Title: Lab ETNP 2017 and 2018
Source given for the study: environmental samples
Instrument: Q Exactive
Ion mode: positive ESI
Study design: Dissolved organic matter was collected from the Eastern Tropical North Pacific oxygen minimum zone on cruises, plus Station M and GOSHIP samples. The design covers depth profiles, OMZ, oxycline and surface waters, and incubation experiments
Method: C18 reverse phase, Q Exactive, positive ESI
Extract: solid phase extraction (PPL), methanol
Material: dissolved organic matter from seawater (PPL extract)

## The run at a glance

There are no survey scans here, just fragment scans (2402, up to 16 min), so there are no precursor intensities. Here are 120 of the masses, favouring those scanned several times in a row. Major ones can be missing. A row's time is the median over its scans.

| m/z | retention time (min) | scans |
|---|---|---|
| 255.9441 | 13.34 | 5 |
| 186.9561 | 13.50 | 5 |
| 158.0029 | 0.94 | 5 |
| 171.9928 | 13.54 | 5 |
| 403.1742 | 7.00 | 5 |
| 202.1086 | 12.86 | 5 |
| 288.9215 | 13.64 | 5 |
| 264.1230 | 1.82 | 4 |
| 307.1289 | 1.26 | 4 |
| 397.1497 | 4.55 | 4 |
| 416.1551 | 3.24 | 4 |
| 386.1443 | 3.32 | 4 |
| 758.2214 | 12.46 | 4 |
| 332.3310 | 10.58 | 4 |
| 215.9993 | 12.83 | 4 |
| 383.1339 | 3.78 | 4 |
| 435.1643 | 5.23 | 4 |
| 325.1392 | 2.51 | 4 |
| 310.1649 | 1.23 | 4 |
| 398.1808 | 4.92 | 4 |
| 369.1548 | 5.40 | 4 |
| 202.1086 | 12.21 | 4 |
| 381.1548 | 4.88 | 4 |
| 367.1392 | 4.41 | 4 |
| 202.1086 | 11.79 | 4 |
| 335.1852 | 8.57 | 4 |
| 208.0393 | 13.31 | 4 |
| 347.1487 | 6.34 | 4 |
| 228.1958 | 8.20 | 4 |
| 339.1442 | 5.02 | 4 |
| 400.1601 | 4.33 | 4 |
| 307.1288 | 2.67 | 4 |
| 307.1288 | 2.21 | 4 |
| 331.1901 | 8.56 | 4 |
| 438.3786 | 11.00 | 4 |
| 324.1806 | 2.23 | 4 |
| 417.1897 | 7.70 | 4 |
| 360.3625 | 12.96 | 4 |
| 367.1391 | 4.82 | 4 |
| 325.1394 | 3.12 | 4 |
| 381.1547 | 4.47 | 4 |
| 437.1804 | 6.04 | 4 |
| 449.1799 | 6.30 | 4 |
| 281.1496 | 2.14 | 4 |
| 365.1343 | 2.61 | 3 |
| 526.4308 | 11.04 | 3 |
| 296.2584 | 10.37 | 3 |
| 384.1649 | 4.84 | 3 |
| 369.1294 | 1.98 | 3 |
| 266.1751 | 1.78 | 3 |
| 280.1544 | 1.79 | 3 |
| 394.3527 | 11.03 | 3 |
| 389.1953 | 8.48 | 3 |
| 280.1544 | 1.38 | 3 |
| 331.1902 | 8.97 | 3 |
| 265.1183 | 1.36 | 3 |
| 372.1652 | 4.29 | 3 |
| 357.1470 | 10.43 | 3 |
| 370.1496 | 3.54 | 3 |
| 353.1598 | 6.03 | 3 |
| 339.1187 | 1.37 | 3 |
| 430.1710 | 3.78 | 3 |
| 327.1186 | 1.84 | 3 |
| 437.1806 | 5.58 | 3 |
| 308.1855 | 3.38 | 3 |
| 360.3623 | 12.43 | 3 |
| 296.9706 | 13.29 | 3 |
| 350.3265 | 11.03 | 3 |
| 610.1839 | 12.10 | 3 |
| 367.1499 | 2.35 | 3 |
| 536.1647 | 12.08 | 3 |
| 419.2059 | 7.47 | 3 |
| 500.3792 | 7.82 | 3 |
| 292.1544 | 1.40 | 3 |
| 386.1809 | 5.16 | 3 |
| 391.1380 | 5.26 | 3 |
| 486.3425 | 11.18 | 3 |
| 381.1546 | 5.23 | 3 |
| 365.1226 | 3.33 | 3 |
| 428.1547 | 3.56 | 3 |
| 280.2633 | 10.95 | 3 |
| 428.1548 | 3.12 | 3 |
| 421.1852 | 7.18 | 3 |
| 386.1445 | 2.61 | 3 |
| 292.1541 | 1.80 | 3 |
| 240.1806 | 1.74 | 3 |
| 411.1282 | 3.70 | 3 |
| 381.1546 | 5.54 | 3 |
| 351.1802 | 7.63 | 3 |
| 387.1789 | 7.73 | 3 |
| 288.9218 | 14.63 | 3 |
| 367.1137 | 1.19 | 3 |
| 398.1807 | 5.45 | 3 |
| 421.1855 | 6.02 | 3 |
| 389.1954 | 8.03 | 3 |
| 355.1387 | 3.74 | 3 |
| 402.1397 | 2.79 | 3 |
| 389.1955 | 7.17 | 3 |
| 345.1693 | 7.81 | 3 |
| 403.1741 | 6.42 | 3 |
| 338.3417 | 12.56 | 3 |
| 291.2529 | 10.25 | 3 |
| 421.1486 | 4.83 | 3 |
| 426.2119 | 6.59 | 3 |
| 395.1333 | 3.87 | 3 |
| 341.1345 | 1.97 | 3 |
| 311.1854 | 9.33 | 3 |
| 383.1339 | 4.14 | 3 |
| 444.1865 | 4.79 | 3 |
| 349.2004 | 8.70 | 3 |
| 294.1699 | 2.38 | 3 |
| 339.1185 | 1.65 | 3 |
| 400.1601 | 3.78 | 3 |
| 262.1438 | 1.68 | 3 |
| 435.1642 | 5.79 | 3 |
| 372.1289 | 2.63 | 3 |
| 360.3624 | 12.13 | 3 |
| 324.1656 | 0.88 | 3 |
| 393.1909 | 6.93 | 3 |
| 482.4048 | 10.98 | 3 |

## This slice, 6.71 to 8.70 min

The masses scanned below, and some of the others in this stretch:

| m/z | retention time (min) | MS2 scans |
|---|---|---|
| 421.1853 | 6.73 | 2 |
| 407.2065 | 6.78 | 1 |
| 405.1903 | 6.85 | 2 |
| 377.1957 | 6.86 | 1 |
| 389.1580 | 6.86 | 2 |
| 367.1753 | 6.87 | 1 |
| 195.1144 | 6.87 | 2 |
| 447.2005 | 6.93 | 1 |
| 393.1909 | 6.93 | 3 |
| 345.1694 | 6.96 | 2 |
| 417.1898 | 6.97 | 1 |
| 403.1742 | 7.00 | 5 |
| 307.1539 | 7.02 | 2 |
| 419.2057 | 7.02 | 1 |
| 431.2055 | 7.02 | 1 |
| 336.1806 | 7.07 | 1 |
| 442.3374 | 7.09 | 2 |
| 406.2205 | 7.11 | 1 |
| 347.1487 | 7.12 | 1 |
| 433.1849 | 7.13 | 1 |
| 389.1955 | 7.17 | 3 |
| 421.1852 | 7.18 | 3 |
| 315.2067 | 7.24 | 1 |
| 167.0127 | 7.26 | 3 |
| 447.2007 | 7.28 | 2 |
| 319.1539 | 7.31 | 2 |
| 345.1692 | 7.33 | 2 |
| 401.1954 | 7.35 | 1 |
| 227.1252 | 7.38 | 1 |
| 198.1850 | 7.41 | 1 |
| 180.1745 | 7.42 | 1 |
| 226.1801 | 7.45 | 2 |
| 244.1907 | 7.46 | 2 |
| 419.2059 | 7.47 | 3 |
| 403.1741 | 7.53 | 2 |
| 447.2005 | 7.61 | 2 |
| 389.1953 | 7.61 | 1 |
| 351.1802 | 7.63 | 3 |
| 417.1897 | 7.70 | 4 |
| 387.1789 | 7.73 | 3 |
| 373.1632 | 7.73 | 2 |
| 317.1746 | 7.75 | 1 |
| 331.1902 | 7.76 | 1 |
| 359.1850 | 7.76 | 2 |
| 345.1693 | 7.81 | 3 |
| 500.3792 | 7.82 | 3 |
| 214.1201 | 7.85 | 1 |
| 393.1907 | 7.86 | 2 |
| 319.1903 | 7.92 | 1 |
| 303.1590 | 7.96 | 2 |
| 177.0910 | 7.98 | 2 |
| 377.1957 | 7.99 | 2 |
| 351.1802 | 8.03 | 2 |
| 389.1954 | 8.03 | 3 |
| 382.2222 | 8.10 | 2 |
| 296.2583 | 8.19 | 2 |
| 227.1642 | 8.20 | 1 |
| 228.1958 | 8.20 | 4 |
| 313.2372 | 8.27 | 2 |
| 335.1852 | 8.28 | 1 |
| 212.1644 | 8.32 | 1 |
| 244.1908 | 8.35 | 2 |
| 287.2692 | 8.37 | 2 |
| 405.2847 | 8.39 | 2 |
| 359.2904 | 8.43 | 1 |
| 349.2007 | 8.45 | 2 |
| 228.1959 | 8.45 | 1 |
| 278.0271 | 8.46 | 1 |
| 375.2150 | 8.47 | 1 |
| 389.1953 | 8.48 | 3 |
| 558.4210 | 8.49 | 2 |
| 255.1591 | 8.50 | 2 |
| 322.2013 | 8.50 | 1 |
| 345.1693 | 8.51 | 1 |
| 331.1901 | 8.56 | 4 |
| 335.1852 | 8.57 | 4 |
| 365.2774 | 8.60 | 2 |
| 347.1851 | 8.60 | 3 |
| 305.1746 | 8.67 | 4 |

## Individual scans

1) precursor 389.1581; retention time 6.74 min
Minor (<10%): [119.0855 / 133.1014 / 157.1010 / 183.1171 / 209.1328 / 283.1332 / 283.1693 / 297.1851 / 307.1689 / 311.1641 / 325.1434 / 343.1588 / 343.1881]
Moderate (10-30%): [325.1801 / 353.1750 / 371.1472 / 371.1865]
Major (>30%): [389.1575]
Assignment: Best ion formula, uncertain: C19H26NaO7+. Confidence 0.74.
Peak formulas, by exact mass:
- 119.0855 = C9H11+
- 133.1014 = C10H13+
- 157.1010 = C12H13+
- 183.1171 = C14H15+
- 209.1328 = C16H17+
- 283.1332 = C18H19O3+
- 371.1472 = C19H24NaO6+ (loss of H2O)
- 389.1575 = C19H26NaO7+ precursor

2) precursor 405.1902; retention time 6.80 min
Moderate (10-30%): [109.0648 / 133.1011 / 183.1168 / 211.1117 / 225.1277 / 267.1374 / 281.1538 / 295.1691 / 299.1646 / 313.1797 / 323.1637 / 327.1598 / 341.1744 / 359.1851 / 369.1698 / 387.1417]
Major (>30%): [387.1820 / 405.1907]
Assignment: Ion C22H29O7+, likely [M+H]+ of C22H28O7; structure open. Confidence 0.82.
Peak formulas, by exact mass:
- 109.0648 = C7H9O+
- 133.1011 = C10H13+
- 183.1168 = C14H15+
- 211.1117 = C15H15O+
- 225.1277 = C16H17O+
- 267.1374 = C18H19O2+
- 281.1538 = C19H21O2+
- 295.1691 = C20H23O2+
- 299.1646 = C19H23O3+
- 313.1797 = C20H25O3+ (loss of C2H4O4)
- 323.1637 = C21H23O3+
- 327.1598 = C20H23O4+ (loss of C2H6O3)
- 341.1744 = C21H25O4+ (loss of CH2O2 + H2O)
- 359.1851 = C21H27O5+ (loss of CH2O2)
- 369.1698 = C22H25O5+ (loss of 2 H2O)
- 405.1907 = C22H29O7+ precursor

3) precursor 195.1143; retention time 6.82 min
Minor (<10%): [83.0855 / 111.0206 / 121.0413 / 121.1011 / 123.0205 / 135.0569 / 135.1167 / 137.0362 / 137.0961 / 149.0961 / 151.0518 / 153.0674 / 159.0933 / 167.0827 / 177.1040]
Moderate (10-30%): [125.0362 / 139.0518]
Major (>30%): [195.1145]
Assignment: Tentatively Octylphosphonic acid, CCCCCCCCP(=O)(O)O or a related isomer (C8H19O3P, [M+H]+). Confidence 0.63. Class: Organic phosphonic acids and derivatives.
Possible structures for C8H19O3P [M+H]+ (probability):
- 0.36 Octylphosphonic acid, CCCCCCCCP(=O)(O)O
- 0.64 other
Peak formulas, by exact mass:
- 83.0855 = C6H11+
- 111.0206 = C2H8O3P+ (loss of C6H12)
- 123.0205 = C3H8O3P+ (loss of C5H12)
- 125.0362 = C3H10O3P+ (loss of C5H10)
- 137.0362 = C4H10O3P+ (loss of C4H10)
- 139.0518 = C4H12O3P+ (loss of C4H8)
- 151.0518 = C5H12O3P+ (loss of C3H8)
- 153.0674 = C5H14O3P+ (loss of C3H6)
- 167.0827 = C6H16O3P+ (loss of C2H4)
- 195.1145 = C8H20O3P+ precursor

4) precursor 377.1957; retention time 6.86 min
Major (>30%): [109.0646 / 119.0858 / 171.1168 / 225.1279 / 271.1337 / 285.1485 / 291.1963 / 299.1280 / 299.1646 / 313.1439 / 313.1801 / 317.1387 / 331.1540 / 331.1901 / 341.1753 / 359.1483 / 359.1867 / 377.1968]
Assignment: Ion C21H29O6+, likely [M+H]+ of C21H28O6; structure open. Confidence 0.90.
Peak formulas, by exact mass:
- 109.0646 = C7H9O+
- 119.0858 = C9H11+
- 171.1168 = C13H15+
- 225.1279 = C16H17O+
- 271.1337 = C17H19O3+
- 285.1485 = C18H21O3+ (loss of C3H8O3)
- 291.1963 = C18H27O3+ (loss of C3H2O3)
- 299.1280 = C18H19O4+
- 299.1646 = C19H23O3+ (loss of C2H6O3)
- 313.1439 = C19H21O4+
- 313.1801 = C20H25O3+ (loss of CH2O2 + H2O)
- 317.1387 = C18H21O5+ (loss of C3H8O)
- 331.1540 = C19H23O5+ (loss of C2H6O)
- 331.1901 = C20H27O4+ (loss of CH2O2)
- 341.1753 = C21H25O4+ (loss of 2 H2O)
- 359.1867 = C21H27O5+ (loss of H2O)
- 377.1968 = C21H29O6+ precursor

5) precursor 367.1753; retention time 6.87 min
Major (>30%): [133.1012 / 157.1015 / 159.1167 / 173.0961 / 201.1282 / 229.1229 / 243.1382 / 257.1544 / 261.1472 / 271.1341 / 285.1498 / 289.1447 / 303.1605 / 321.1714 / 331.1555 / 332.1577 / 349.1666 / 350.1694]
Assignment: Ion C19H27O7+, likely [M+H]+ of C19H26O7; structure open. Confidence 0.95.
Peak formulas, by exact mass:
- 133.1012 = C10H13+
- 157.1015 = C12H13+
- 159.1167 = C12H15+
- 173.0961 = C12H13O+
- 201.1282 = C14H17O+
- 229.1229 = C15H17O2+
- 243.1382 = C16H19O2+
- 257.1544 = C17H21O2+

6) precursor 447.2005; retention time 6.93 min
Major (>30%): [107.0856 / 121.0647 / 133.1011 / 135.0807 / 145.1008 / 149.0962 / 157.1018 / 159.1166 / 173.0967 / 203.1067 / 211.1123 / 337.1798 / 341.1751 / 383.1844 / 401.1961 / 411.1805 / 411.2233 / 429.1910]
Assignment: Ion C24H31O8+, likely [M+H]+ of C24H30O8; structure open. Confidence 0.83.
Peak formulas, by exact mass:
- 107.0856 = C8H11+
- 121.0647 = C8H9O+
- 133.1011 = C10H13+
- 135.0807 = C9H11O+
- 145.1008 = C11H13+
- 149.0962 = C10H13O+
- 157.1018 = C12H13+
- 159.1166 = C12H15+
- 173.0967 = C12H13O+
- 203.1067 = C13H15O2+
- 211.1123 = C15H15O+
- 337.1798 = C22H25O3+
- 341.1751 = C21H25O4+
- 383.1844 = C23H27O5+ (loss of CH2O2 + H2O)
- 401.1961 = C23H29O6+ (loss of CH2O2)
- 411.1805 = C24H27O6+ (loss of 2 H2O)
- 429.1910 = C24H29O7+ (loss of H2O)

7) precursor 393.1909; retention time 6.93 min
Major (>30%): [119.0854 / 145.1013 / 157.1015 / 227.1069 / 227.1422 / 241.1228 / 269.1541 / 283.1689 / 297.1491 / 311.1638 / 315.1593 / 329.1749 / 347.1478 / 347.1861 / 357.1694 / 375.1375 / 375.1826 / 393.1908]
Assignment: Ion C21H29O7+, likely [M+H]+ of C21H28O7; structure open. Confidence 0.87. Class: Prenol lipids.
Peak formulas, by exact mass:
- 119.0854 = C9H11+
- 145.1013 = C11H13+
- 157.1015 = C12H13+
- 227.1069 = C15H15O2+
- 227.1422 = C16H19O+
- 241.1228 = C16H17O2+
- 269.1541 = C18H21O2+
- 283.1689 = C19H23O2+
- 297.1491 = C19H21O3+
- 311.1638 = C20H23O3+
- 315.1593 = C19H23O4+ (loss of C2H6O3)
- 329.1749 = C20H25O4+ (loss of CH2O2 + H2O)
- 347.1861 = C20H27O5+ (loss of CH2O2)
- 357.1694 = C21H25O5+ (loss of 2 H2O)
- 393.1908 = C21H29O7+ precursor

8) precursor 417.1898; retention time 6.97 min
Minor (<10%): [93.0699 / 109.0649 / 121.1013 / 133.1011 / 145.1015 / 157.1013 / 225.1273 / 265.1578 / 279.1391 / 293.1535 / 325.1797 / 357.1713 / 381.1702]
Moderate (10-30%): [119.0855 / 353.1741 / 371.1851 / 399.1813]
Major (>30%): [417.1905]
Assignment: Best ion formula, uncertain: C23H29O7+. Confidence 0.57.
Peak formulas, by exact mass:
- 93.0699 = C7H9+
- 109.0649 = C7H9O+
- 119.0855 = C9H11+
- 121.1013 = C9H13+
- 133.1011 = C10H13+
- 145.1015 = C11H13+
- 157.1013 = C12H13+
- 225.1273 = C16H17O+
- 265.1578 = C19H21O+
- 293.1535 = C20H21O2+
- 325.1797 = C21H25O3+ (loss of C2H4O4)
- 353.1741 = C22H25O4+ (loss of CH2O2 + H2O)
- 371.1851 = C22H27O5+ (loss of CH2O2)
- 381.1702 = C23H25O5+ (loss of 2 H2O)
- 399.1813 = C23H27O6+ (loss of H2O)
- 417.1905 = C23H29O7+ precursor

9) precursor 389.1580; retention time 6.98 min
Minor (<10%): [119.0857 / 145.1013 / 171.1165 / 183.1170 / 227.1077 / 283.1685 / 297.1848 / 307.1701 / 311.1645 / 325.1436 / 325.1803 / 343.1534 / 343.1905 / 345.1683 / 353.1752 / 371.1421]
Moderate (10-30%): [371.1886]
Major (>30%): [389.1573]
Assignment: Appears at about the same time as scan 5, and together they fit one molecule, C19H26O7, as [M+H]+ there and [M+Na]+ here. That would make the ion C19H26NaO7+.
Peak formulas, by exact mass:
- 119.0857 = C9H11+
- 145.1013 = C11H13+
- 171.1165 = C13H15+
- 183.1170 = C14H15+
- 227.1077 = C15H15O2+
- 345.1683 = C18H26NaO5+ (loss of CO2)
- 389.1573 = C19H26NaO7+ precursor

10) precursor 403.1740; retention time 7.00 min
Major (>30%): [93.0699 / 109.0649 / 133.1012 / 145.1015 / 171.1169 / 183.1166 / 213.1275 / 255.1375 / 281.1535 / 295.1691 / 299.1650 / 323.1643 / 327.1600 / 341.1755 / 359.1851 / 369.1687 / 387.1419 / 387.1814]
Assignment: Reads as metal adduct ion. Confidence 0.54.

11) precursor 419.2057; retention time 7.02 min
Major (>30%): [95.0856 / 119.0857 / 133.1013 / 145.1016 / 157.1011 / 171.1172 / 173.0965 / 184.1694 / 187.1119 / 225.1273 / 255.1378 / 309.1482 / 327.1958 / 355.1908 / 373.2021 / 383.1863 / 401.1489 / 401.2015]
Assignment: Composition C23H31O7+; not identified further. Confidence 0.99.
Peak formulas, by exact mass:
- 95.0856 = C7H11+
- 119.0857 = C9H11+
- 133.1013 = C10H13+
- 145.1016 = C11H13+
- 157.1011 = C12H13+
- 171.1172 = C13H15+
- 173.0965 = C12H13O+
- 187.1119 = C13H15O+
- 225.1273 = C16H17O+
- 255.1378 = C17H19O2+
- 309.1482 = C20H21O3+
- 327.1958 = C21H27O3+ (loss of C2H4O4)
- 355.1908 = C22H27O4+ (loss of CH2O2 + H2O)
- 373.2021 = C22H29O5+ (loss of CH2O2)
- 383.1863 = C23H27O5+ (loss of 2 H2O)

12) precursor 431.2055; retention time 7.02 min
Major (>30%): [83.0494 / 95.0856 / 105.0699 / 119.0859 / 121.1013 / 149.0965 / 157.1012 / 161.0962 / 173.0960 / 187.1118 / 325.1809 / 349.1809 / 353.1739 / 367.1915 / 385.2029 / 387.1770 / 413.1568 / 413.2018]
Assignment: Ion C24H31O7+, likely [M+H]+ of C24H30O7; structure open. A better scan would help confirm this. Confidence 0.75.
Possible structures for C24H30O7 [M+H]+ (probability):
- 0.16 Terretonin C, C=C1CC2(O)C3(C)CCC(=O)C(C)(C)C3=C(O)C(=O)C2(C)C2C(=O)OC(C)C(=O)C12C
- 0.08 CC1OC2OC(=O)C3(C)CC4=C(CO)C5=C(CCC4(C)C(C1=O)C23)C(C)(C)OC(=O)C5
- 0.03 C=C1CC2C3(C)C(=C(O)C(=O)C2(C)C2C(=O)OC(C)C(=O)C12C)C(C)(C)C(=O)CC3O (in silico)
- 0.03 CC1OC2OC(=O)C3(C)CC4C(C)C5=CC(=O)OC(C)(C)C5=CC(O)C4(C)C(C1=O)C23 (in silico)
- 0.70 other
Peak formulas, by exact mass:
- 83.0494 = C5H7O+
- 95.0856 = C7H11+
- 105.0699 = C8H9+
- 119.0859 = C9H11+
- 121.1013 = C9H13+
- 149.0965 = C10H13O+
- 157.1012 = C12H13+
- 161.0962 = C11H13O+
- 173.0960 = C12H13O+
- 187.1118 = C13H15O+
- 325.1809 = C21H25O3+
- 349.1809 = C23H25O3+
- 353.1739 = C22H25O4+ (loss of C2H6O3)
- 367.1915 = C23H27O4+ (loss of CH2O2 + H2O)

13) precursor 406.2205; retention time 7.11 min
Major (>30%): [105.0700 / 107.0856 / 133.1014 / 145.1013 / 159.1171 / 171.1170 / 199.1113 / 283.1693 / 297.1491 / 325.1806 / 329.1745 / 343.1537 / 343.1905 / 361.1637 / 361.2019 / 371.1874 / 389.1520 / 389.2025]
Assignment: Ion C22H32NO6+, likely [M+NH4]+ of C22H28O6; structure open. Confidence 0.92.
Peak formulas, by exact mass:
- 105.0700 = C8H9+
- 107.0856 = C8H11+
- 133.1014 = C10H13+
- 145.1013 = C11H13+
- 159.1171 = C12H15+
- 171.1170 = C13H15+
- 199.1113 = C14H15O+
- 283.1693 = C19H23O2+
- 297.1491 = C19H21O3+
- 325.1806 = C21H25O3+
- 329.1745 = C20H25O4+ (loss of C2H7NO2)
- 343.1537 = C20H23O5+
- 343.1905 = C21H27O4+ (loss of CH5NO2)
- 361.1637 = C20H25O6+ (loss of C2H7N)
- 361.2019 = C21H29O5+ (loss of CH3NO)

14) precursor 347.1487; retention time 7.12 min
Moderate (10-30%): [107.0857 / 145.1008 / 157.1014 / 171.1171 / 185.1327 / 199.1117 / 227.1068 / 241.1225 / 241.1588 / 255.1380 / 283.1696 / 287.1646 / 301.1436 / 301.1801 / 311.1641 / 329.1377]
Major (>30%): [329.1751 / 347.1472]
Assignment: Ion C19H23O6+, likely [M+H]+ of C19H22O6; structure open. Confidence 0.93.
Peak formulas, by exact mass:
- 107.0857 = C8H11+
- 145.1008 = C11H13+
- 157.1014 = C12H13+
- 171.1171 = C13H15+
- 185.1327 = C14H17+
- 199.1117 = C14H15O+
- 227.1068 = C15H15O2+
- 241.1225 = C16H17O2+
- 241.1588 = C17H21O+
- 255.1380 = C17H19O2+ (loss of C2H4O4)
- 301.1436 = C18H21O4+ (loss of CH2O2)
- 329.1377 = C19H21O5+ (loss of H2O)
- 347.1472 = C19H23O6+ precursor

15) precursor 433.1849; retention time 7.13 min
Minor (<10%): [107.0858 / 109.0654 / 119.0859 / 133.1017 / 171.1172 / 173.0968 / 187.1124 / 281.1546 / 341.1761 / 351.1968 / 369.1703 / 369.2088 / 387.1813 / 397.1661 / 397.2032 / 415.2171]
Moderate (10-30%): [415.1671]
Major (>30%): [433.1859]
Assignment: Ion C23H29O8+, likely [M+H]+ of C23H28O8; structure open. Confidence 0.73.
Peak formulas, by exact mass:
- 107.0858 = C8H11+
- 109.0654 = C7H9O+
- 119.0859 = C9H11+
- 133.1017 = C10H13+
- 171.1172 = C13H15+
- 173.0968 = C12H13O+
- 187.1124 = C13H15O+
- 281.1546 = C19H21O2+
- 369.1703 = C22H25O5+ (loss of CH2O2 + H2O)
- 387.1813 = C22H27O6+ (loss of CH2O2)
- 433.1859 = C23H29O8+ precursor

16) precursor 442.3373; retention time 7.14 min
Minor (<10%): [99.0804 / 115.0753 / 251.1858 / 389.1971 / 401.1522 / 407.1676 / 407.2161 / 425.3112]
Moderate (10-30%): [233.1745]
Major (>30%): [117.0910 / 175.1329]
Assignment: Likely PPG (7), CC(O)COC(C)COC(C)COC(C)COC(C)COC(C)COC(C)CO (C21H44O8, [M+NH4]+). Confidence 0.72. Class: Organooxygen compounds.
Possible structures for C21H44O8 [M+NH4]+ (probability):
- 0.72 PPG (7), CC(O)COC(C)COC(C)COC(C)COC(C)COC(C)COC(C)CO
- 0.04 CC(O)COCC(C)OCC(C)OCC(C)OCC(C)OCC(C)OCC(C)O
- 0.24 other
Peak formulas, by exact mass:
- 99.0804 = C6H11O+
- 115.0753 = C6H11O2+
- 117.0910 = C6H13O2+
- 175.1329 = C9H19O3+
- 233.1745 = C12H25O4+
- 251.1858 = C12H27O5+
- 425.3112 = C21H45O8+ (loss of NH3)

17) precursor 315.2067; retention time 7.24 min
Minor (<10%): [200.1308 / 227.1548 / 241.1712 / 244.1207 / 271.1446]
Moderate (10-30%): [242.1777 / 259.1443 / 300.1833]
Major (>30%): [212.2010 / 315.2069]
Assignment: Composition C19H27N2O2+; not identified further. A better scan would help confirm this. Confidence 0.96.
Peak formulas, by exact mass:
- 200.1308 = C13H16N2+•
- 227.1548 = C15H19N2+ (loss of C4H8O2)
- 242.1777 = C16H22N2+•
- 259.1443 = C15H19N2O2+ (loss of C4H8)
- 271.1446 = C16H19N2O2+ (loss of C3H8)
- 300.1833 = C18H24N2O2+•
- 315.2069 = C19H27N2O2+ precursor

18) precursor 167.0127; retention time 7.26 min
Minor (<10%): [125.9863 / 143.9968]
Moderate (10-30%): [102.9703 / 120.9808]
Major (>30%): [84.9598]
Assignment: Reads as inorganic or metal-containing ion. Confidence 0.80.

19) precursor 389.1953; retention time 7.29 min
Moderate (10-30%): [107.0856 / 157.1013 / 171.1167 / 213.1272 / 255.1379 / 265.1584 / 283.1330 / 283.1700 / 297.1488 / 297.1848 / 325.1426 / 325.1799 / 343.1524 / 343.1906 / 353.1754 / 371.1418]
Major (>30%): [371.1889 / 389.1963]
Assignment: Best ion formula, uncertain: C22H29O6+. Confidence 0.83.
Peak formulas, by exact mass:
- 107.0856 = C8H11+
- 157.1013 = C12H13+
- 171.1167 = C13H15+
- 213.1272 = C15H17O+
- 255.1379 = C17H19O2+
- 265.1584 = C19H21O+
- 283.1330 = C18H19O3+
- 283.1700 = C19H23O2+
- 297.1488 = C19H21O3+ (loss of C3H8O3)
- 297.1848 = C20H25O2+ (loss of C2H4O4)
- 325.1426 = C20H21O4+
- 325.1799 = C21H25O3+ (loss of CH2O2 + H2O)
- 343.1906 = C21H27O4+ (loss of CH2O2)
- 353.1754 = C22H25O4+ (loss of 2 H2O)
- 389.1963 = C22H29O6+ precursor

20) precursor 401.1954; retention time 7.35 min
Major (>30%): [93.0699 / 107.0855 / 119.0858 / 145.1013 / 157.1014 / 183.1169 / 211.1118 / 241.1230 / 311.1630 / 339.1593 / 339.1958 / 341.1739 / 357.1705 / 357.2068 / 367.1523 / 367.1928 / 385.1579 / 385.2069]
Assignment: Ion C23H29O6+, likely [M+H]+ of C23H28O6; structure open. A better scan would help confirm this. Confidence 0.73.
Possible structures for C23H28O6 [M+H]+ (probability):
- 0.26 CC12CCC(=O)C=C1CC(C(=O)O)C1C3CCC4(CCC(=O)O4)C3(C)CC3OC312
- 0.05 CC12CC3OC34C(C3CC5(CC(=O)CCC54C)OC3=O)C1CCC21CCC(=O)O1
- 0.04 CC12CCC(=O)C=C1CC(C(=O)O)C1C2C(=O)CC2(C)C1CCC21CCC(=O)O1
- 0.03 CC12CCC(=O)C=C1C(O)C1C(=O)OC23CCC2(C)C(CCC24CCC(=O)O4)C13
- 0.62 other
Peak formulas, by exact mass:
- 93.0699 = C7H9+
- 107.0855 = C8H11+
- 119.0858 = C9H11+
- 145.1013 = C11H13+
- 157.1014 = C12H13+
- 183.1169 = C14H15+
- 211.1118 = C15H15O+
- 241.1230 = C16H17O2+
- 339.1593 = C21H23O4+ (loss of C2H6O2)
- 339.1958 = C22H27O3+ (loss of CH2O3)
- 341.1739 = C21H25O4+ (loss of C2H4O2)
- 357.1705 = C21H25O5+ (loss of C2H4O)
- 357.2068 = C22H29O4+ (loss of CO2)

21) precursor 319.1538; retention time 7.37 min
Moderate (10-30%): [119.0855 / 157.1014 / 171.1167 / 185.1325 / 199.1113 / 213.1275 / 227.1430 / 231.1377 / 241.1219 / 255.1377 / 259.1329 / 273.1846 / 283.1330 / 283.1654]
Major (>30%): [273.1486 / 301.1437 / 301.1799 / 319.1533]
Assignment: Composition C18H23O5+; not identified further. Confidence 1.00.
Peak formulas, by exact mass:
- 119.0855 = C9H11+
- 157.1014 = C12H13+
- 171.1167 = C13H15+
- 185.1325 = C14H17+
- 199.1113 = C14H15O+
- 213.1275 = C15H17O+
- 227.1430 = C16H19O+ (loss of C2H4O4)
- 231.1377 = C15H19O2+ (loss of C3H4O3)
- 241.1219 = C16H17O2+ (loss of C2H6O3)
- 255.1377 = C17H19O2+ (loss of CH2O2 + H2O)
- 259.1329 = C16H19O3+ (loss of C2H4O2)
- 273.1486 = C17H21O3+ (loss of CH2O2)
- 283.1330 = C18H19O3+ (loss of 2 H2O)
- 301.1437 = C18H21O4+ (loss of H2O)
- 319.1533 = C18H23O5+ precursor

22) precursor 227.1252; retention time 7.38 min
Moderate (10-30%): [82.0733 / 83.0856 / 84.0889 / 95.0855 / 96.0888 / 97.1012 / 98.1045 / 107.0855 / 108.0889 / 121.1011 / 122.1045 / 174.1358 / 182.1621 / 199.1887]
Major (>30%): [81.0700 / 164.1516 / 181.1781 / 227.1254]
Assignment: Ion C10H20NaO4+, likely [M+Na]+ of C10H20O4; structure open.

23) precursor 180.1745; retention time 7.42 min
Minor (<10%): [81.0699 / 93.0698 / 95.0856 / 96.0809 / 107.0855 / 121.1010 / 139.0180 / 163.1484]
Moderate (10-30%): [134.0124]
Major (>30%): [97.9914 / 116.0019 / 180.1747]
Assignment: Composition C12H22N+; not identified further. A better scan would help confirm this. Much of the strong signal is not assigned to this ion.

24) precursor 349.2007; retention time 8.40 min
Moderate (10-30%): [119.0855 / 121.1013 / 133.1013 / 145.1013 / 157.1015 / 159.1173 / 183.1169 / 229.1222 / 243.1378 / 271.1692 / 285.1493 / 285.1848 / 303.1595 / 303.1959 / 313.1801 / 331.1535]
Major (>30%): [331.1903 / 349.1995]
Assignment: Composition C20H29O5+; not identified further. Confidence 0.99.
Peak formulas, by exact mass:
- 119.0855 = C9H11+
- 121.1013 = C9H13+
- 133.1013 = C10H13+
- 145.1013 = C11H13+
- 157.1015 = C12H13+
- 159.1173 = C12H15+
- 183.1169 = C14H15+
- 229.1222 = C15H17O2+
- 243.1378 = C16H19O2+
- 271.1692 = C18H23O2+ (loss of C2H6O3)
- 285.1493 = C18H21O3+
- 285.1848 = C19H25O2+ (loss of CH2O2 + H2O)
- 303.1595 = C18H23O4+ (loss of C2H6O)
- 303.1959 = C19H27O3+ (loss of CH2O2)
- 313.1801 = C20H25O3+ (loss of 2 H2O)
- 331.1903 = C20H27O4+ (loss of H2O)
- 349.1995 = C20H29O5+ precursor

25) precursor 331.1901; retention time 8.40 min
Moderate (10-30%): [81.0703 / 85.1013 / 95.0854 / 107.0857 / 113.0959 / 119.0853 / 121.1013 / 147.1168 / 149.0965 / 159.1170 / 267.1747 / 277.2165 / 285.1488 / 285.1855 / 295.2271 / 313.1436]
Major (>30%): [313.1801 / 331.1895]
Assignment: Composition C20H27O4+; not identified further. Confidence 0.99.
Peak formulas, by exact mass:
- 81.0703 = C6H9+
- 85.1013 = C6H13+
- 95.0854 = C7H11+
- 107.0857 = C8H11+
- 113.0959 = C7H13O+
- 119.0853 = C9H11+
- 121.1013 = C9H13+
- 147.1168 = C11H15+
- 149.0965 = C10H13O+
- 159.1170 = C12H15+
- 267.1747 = C19H23O+ (loss of CH2O2 + H2O)
- 285.1488 = C18H21O3+ (loss of C2H6O)
- 285.1855 = C19H25O2+ (loss of CH2O2)
- 313.1801 = C20H25O3+ (loss of H2O)
- 331.1895 = C20H27O4+ precursor

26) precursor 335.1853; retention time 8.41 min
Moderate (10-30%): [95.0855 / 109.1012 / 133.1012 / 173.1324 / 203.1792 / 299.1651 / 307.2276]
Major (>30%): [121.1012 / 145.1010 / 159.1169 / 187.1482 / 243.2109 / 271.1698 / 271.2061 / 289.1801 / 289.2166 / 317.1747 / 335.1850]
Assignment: Composition C19H27O5+; not identified further. Confidence 1.00.
Peak formulas, by exact mass:
- 95.0855 = C7H11+
- 109.1012 = C8H13+
- 121.1012 = C9H13+
- 133.1012 = C10H13+
- 145.1010 = C11H13+
- 159.1169 = C12H15+
- 173.1324 = C13H17+
- 187.1482 = C14H19+
- 203.1792 = C15H23+
- 271.1698 = C18H23O2+ (loss of CH2O2 + H2O)
- 289.1801 = C18H25O3+ (loss of CH2O2)
- 299.1651 = C19H23O3+ (loss of 2 H2O)
- 317.1747 = C19H25O4+ (loss of H2O)
- 335.1850 = C19H27O5+ precursor

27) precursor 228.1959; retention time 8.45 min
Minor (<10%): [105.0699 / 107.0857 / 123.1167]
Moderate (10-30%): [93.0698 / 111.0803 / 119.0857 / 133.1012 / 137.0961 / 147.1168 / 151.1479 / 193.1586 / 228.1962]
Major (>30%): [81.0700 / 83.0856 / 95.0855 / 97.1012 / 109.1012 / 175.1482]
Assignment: Composition C13H26NO2+; not identified further. Confidence 1.00. Class: Fatty Acyls.
Peak formulas, by exact mass:
- 81.0700 = C6H9+
- 83.0856 = C6H11+
- 93.0698 = C7H9+
- 95.0855 = C7H11+
- 97.1012 = C7H13+
- 105.0699 = C8H9+
- 107.0857 = C8H11+
- 109.1012 = C8H13+
- 111.0803 = C7H11O+
- 119.0857 = C9H11+
- 123.1167 = C9H15+
- 133.1012 = C10H13+
- 147.1168 = C11H15+
- 151.1479 = C11H19+ (loss of C2H7NO2)
- 175.1482 = C13H19+ (loss of 2 H2O + NH3)
- 193.1586 = C13H21O+ (loss of H2O + NH3)
- 228.1962 = C13H26NO2+ precursor

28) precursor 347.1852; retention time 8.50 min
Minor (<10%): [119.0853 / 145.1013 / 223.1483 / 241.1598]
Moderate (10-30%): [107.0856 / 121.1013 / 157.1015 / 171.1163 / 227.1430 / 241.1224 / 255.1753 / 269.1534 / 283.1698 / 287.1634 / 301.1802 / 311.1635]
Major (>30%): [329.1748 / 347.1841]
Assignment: Composition C20H27O5+; not identified further. Confidence 1.00.
Peak formulas, by exact mass:
- 107.0856 = C8H11+
- 119.0853 = C9H11+
- 121.1013 = C9H13+
- 145.1013 = C11H13+
- 157.1015 = C12H13+
- 171.1163 = C13H15+
- 223.1483 = C17H19+
- 227.1430 = C16H19O+
- 241.1224 = C16H17O2+
- 255.1753 = C18H23O+ (loss of C2H4O4)
- 269.1534 = C18H21O2+ (loss of C2H6O3)
- 283.1698 = C19H23O2+ (loss of CH2O2 + H2O)
- 287.1634 = C18H23O3+ (loss of C2H4O2)
- 301.1802 = C19H25O3+ (loss of CH2O2)
- 311.1635 = C20H23O3+ (loss of 2 H2O)
- 329.1748 = C20H25O4+ (loss of H2O)
- 347.1841 = C20H27O5+ precursor

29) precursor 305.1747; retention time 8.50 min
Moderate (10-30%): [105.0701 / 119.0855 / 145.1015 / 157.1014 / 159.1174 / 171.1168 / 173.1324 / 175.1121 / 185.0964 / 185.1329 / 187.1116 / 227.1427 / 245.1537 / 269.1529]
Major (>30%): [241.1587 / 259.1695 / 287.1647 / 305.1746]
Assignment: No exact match. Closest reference: parthenolide, C=C1C(=O)OC2C1CCC(C)=CCCC1(C)OC21 ([M+H]+ 249.1485), shifted by +56.0262 (+C3H4O). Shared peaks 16, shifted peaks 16. Formula C18H24O4, [M+H]+. The link is tentative.
Peak formulas, by exact mass:
- 105.0701 = C8H9+
- 119.0855 = C9H11+
- 145.1015 = C11H13+
- 157.1014 = C12H13+
- 159.1174 = C12H15+
- 171.1168 = C13H15+
- 175.1121 = C12H15O+
- 185.0964 = C13H13O+
- 185.1329 = C14H17+
- 187.1116 = C13H15O+
- 227.1427 = C16H19O+ (loss of C2H6O3)
- 241.1587 = C17H21O+ (loss of CH2O2 + H2O)
- 245.1537 = C16H21O2+ (loss of C2H4O2)
- 259.1695 = C17H23O2+ (loss of CH2O2)
- 269.1529 = C18H21O2+ (loss of 2 H2O)
- 287.1647 = C18H23O3+ (loss of H2O)
- 305.1746 = C18H25O4+ precursor

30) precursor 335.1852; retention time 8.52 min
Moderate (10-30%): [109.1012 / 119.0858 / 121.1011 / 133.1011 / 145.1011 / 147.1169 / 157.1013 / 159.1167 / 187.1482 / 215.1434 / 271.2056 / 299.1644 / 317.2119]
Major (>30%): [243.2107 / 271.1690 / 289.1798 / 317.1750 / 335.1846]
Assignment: Composition C19H27O5+; not identified further. Confidence 0.99.
Peak formulas, by exact mass:
- 109.1012 = C8H13+
- 119.0858 = C9H11+
- 121.1011 = C9H13+
- 133.1011 = C10H13+
- 145.1011 = C11H13+
- 147.1169 = C11H15+
- 157.1013 = C12H13+
- 159.1167 = C12H15+
- 187.1482 = C14H19+
- 215.1434 = C15H19O+
- 271.1690 = C18H23O2+ (loss of CH2O2 + H2O)
- 289.1798 = C18H25O3+ (loss of CH2O2)
- 299.1644 = C19H23O3+ (loss of 2 H2O)
- 317.1750 = C19H25O4+ (loss of H2O)
- 335.1846 = C19H27O5+ precursor

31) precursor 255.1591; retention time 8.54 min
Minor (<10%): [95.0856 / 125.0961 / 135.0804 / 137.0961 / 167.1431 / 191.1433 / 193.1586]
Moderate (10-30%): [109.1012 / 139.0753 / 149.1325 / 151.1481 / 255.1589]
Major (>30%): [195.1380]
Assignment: Composition C14H23O4+; not identified further. Confidence 0.99.
Peak formulas, by exact mass:
- 95.0856 = C7H11+
- 109.1012 = C8H13+
- 125.0961 = C8H13O+
- 135.0804 = C9H11O+
- 137.0961 = C9H13O+
- 139.0753 = C8H11O2+
- 149.1325 = C11H17+
- 151.1481 = C11H19+
- 167.1431 = C11H19O+ (loss of C3H4O3)
- 191.1433 = C13H19O+ (loss of CH2O2 + H2O)
- 193.1586 = C13H21O+ (loss of CH2O3)
- 195.1380 = C12H19O2+ (loss of C2H4O2)
- 255.1589 = C14H23O4+ precursor

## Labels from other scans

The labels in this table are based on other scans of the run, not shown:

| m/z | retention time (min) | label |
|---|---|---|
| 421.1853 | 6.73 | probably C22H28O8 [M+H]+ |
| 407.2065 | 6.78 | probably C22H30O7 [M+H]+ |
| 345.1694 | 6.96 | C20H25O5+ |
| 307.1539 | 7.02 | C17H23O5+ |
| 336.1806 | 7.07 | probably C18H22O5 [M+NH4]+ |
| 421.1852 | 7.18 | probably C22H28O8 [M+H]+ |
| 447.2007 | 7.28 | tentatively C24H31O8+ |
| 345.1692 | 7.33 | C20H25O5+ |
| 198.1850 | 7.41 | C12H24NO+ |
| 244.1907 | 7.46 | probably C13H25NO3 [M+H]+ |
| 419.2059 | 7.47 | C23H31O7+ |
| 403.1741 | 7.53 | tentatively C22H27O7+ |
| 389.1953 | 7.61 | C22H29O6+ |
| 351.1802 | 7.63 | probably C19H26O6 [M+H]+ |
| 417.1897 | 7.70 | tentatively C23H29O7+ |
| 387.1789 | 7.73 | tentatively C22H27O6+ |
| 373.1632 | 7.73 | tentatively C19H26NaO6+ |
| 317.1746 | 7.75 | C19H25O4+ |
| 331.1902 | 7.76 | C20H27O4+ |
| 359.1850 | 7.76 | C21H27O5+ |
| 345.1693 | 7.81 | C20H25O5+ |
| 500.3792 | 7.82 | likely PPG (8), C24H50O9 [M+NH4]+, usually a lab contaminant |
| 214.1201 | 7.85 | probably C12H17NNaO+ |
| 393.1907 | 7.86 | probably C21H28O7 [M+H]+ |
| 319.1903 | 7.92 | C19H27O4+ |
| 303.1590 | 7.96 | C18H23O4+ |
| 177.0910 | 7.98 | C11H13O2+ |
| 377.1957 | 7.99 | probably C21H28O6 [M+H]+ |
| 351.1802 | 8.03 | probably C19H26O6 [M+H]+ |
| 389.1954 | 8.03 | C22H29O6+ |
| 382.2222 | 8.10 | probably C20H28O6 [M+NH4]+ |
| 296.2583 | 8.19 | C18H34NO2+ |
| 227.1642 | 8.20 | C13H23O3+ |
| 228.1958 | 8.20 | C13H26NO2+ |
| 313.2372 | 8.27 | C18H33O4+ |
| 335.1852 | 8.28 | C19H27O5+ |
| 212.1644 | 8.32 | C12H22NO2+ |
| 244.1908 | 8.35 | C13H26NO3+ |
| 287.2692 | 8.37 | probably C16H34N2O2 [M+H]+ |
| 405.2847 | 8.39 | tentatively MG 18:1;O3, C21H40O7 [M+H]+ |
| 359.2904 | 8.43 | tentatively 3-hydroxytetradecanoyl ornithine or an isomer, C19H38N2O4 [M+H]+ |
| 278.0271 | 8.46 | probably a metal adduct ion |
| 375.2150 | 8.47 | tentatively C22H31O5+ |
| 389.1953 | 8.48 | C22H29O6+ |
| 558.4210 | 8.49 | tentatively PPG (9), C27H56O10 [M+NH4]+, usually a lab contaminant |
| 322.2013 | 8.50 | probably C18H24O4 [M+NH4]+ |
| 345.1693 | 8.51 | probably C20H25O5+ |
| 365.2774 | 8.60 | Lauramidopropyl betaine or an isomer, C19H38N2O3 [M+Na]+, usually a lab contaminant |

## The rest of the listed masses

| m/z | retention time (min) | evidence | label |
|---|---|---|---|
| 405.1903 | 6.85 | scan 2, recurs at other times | probably C22H28O7 [M+H]+ (perhaps background, or a peak's tail) |
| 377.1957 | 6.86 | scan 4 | probably C21H28O6 [M+H]+ |
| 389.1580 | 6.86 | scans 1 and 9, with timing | probably [M+Na]+ of the molecule that gives 367.1753 (C19H26O7) |
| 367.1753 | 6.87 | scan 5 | probably C19H26O7 [M+H]+ |
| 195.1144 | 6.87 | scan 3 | tentatively Octylphosphonic acid or an isomer, C8H19O3P [M+H]+, usually a lab contaminant |
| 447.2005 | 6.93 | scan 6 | probably C24H30O8 [M+H]+ |
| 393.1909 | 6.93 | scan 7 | probably C21H28O7 [M+H]+ |
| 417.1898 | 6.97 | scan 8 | tentatively C23H29O7+ |
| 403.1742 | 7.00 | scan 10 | probably a metal adduct ion |
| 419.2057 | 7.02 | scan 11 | C23H31O7+ |
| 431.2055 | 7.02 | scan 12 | probably C24H30O7 [M+H]+ |
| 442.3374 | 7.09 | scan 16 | likely PPG (7), C21H44O8 [M+NH4]+, usually a lab contaminant |
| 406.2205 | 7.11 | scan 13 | probably C22H28O6 [M+NH4]+ |
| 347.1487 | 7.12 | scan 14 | probably C19H22O6 [M+H]+ |
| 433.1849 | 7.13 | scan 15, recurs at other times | probably C23H28O8 [M+H]+ (perhaps background, or a peak's tail) |
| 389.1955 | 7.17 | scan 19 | tentatively C22H29O6+ |
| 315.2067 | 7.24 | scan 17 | probably C19H27N2O2+ |
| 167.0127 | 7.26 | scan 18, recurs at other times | probably an inorganic or metal-containing ion (perhaps background, or a peak's tail) |
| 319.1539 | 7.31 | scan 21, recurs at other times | C18H23O5+ (perhaps background, or a peak's tail) |
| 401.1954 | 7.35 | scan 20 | probably C23H28O6 [M+H]+ |
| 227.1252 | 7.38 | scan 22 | probably C10H20O4 [M+Na]+ |
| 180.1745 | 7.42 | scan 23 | probably C12H22N+ (the spectrum may be mixed) |
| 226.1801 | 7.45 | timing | probably [M+H-H2O]+ of the molecule that gives 244.1907 (C13H25NO3) |
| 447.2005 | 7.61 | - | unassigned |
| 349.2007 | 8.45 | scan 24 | C20H29O5+ |
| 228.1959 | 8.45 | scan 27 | C13H26NO2+ |
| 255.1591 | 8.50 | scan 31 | C14H23O4+ |
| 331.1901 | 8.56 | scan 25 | C20H27O4+ |
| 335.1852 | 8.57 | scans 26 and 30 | C19H27O5+ |
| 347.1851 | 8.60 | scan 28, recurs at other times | C20H27O5+ (perhaps background, or a peak's tail) |
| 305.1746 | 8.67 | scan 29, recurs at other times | probably C18H24O4 [M+H]+ (perhaps background, or a peak's tail) |

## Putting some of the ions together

- At 6.87 min, 2 masses probably come from one molecule, C19H26O7: 367.1753 [M+H]+ and 389.1580 [M+Na]+.
- At 7.46 min, 2 masses probably come from one molecule, C13H25NO3: 244.1907 [M+H]+ and 226.1801 [M+H-H2O]+.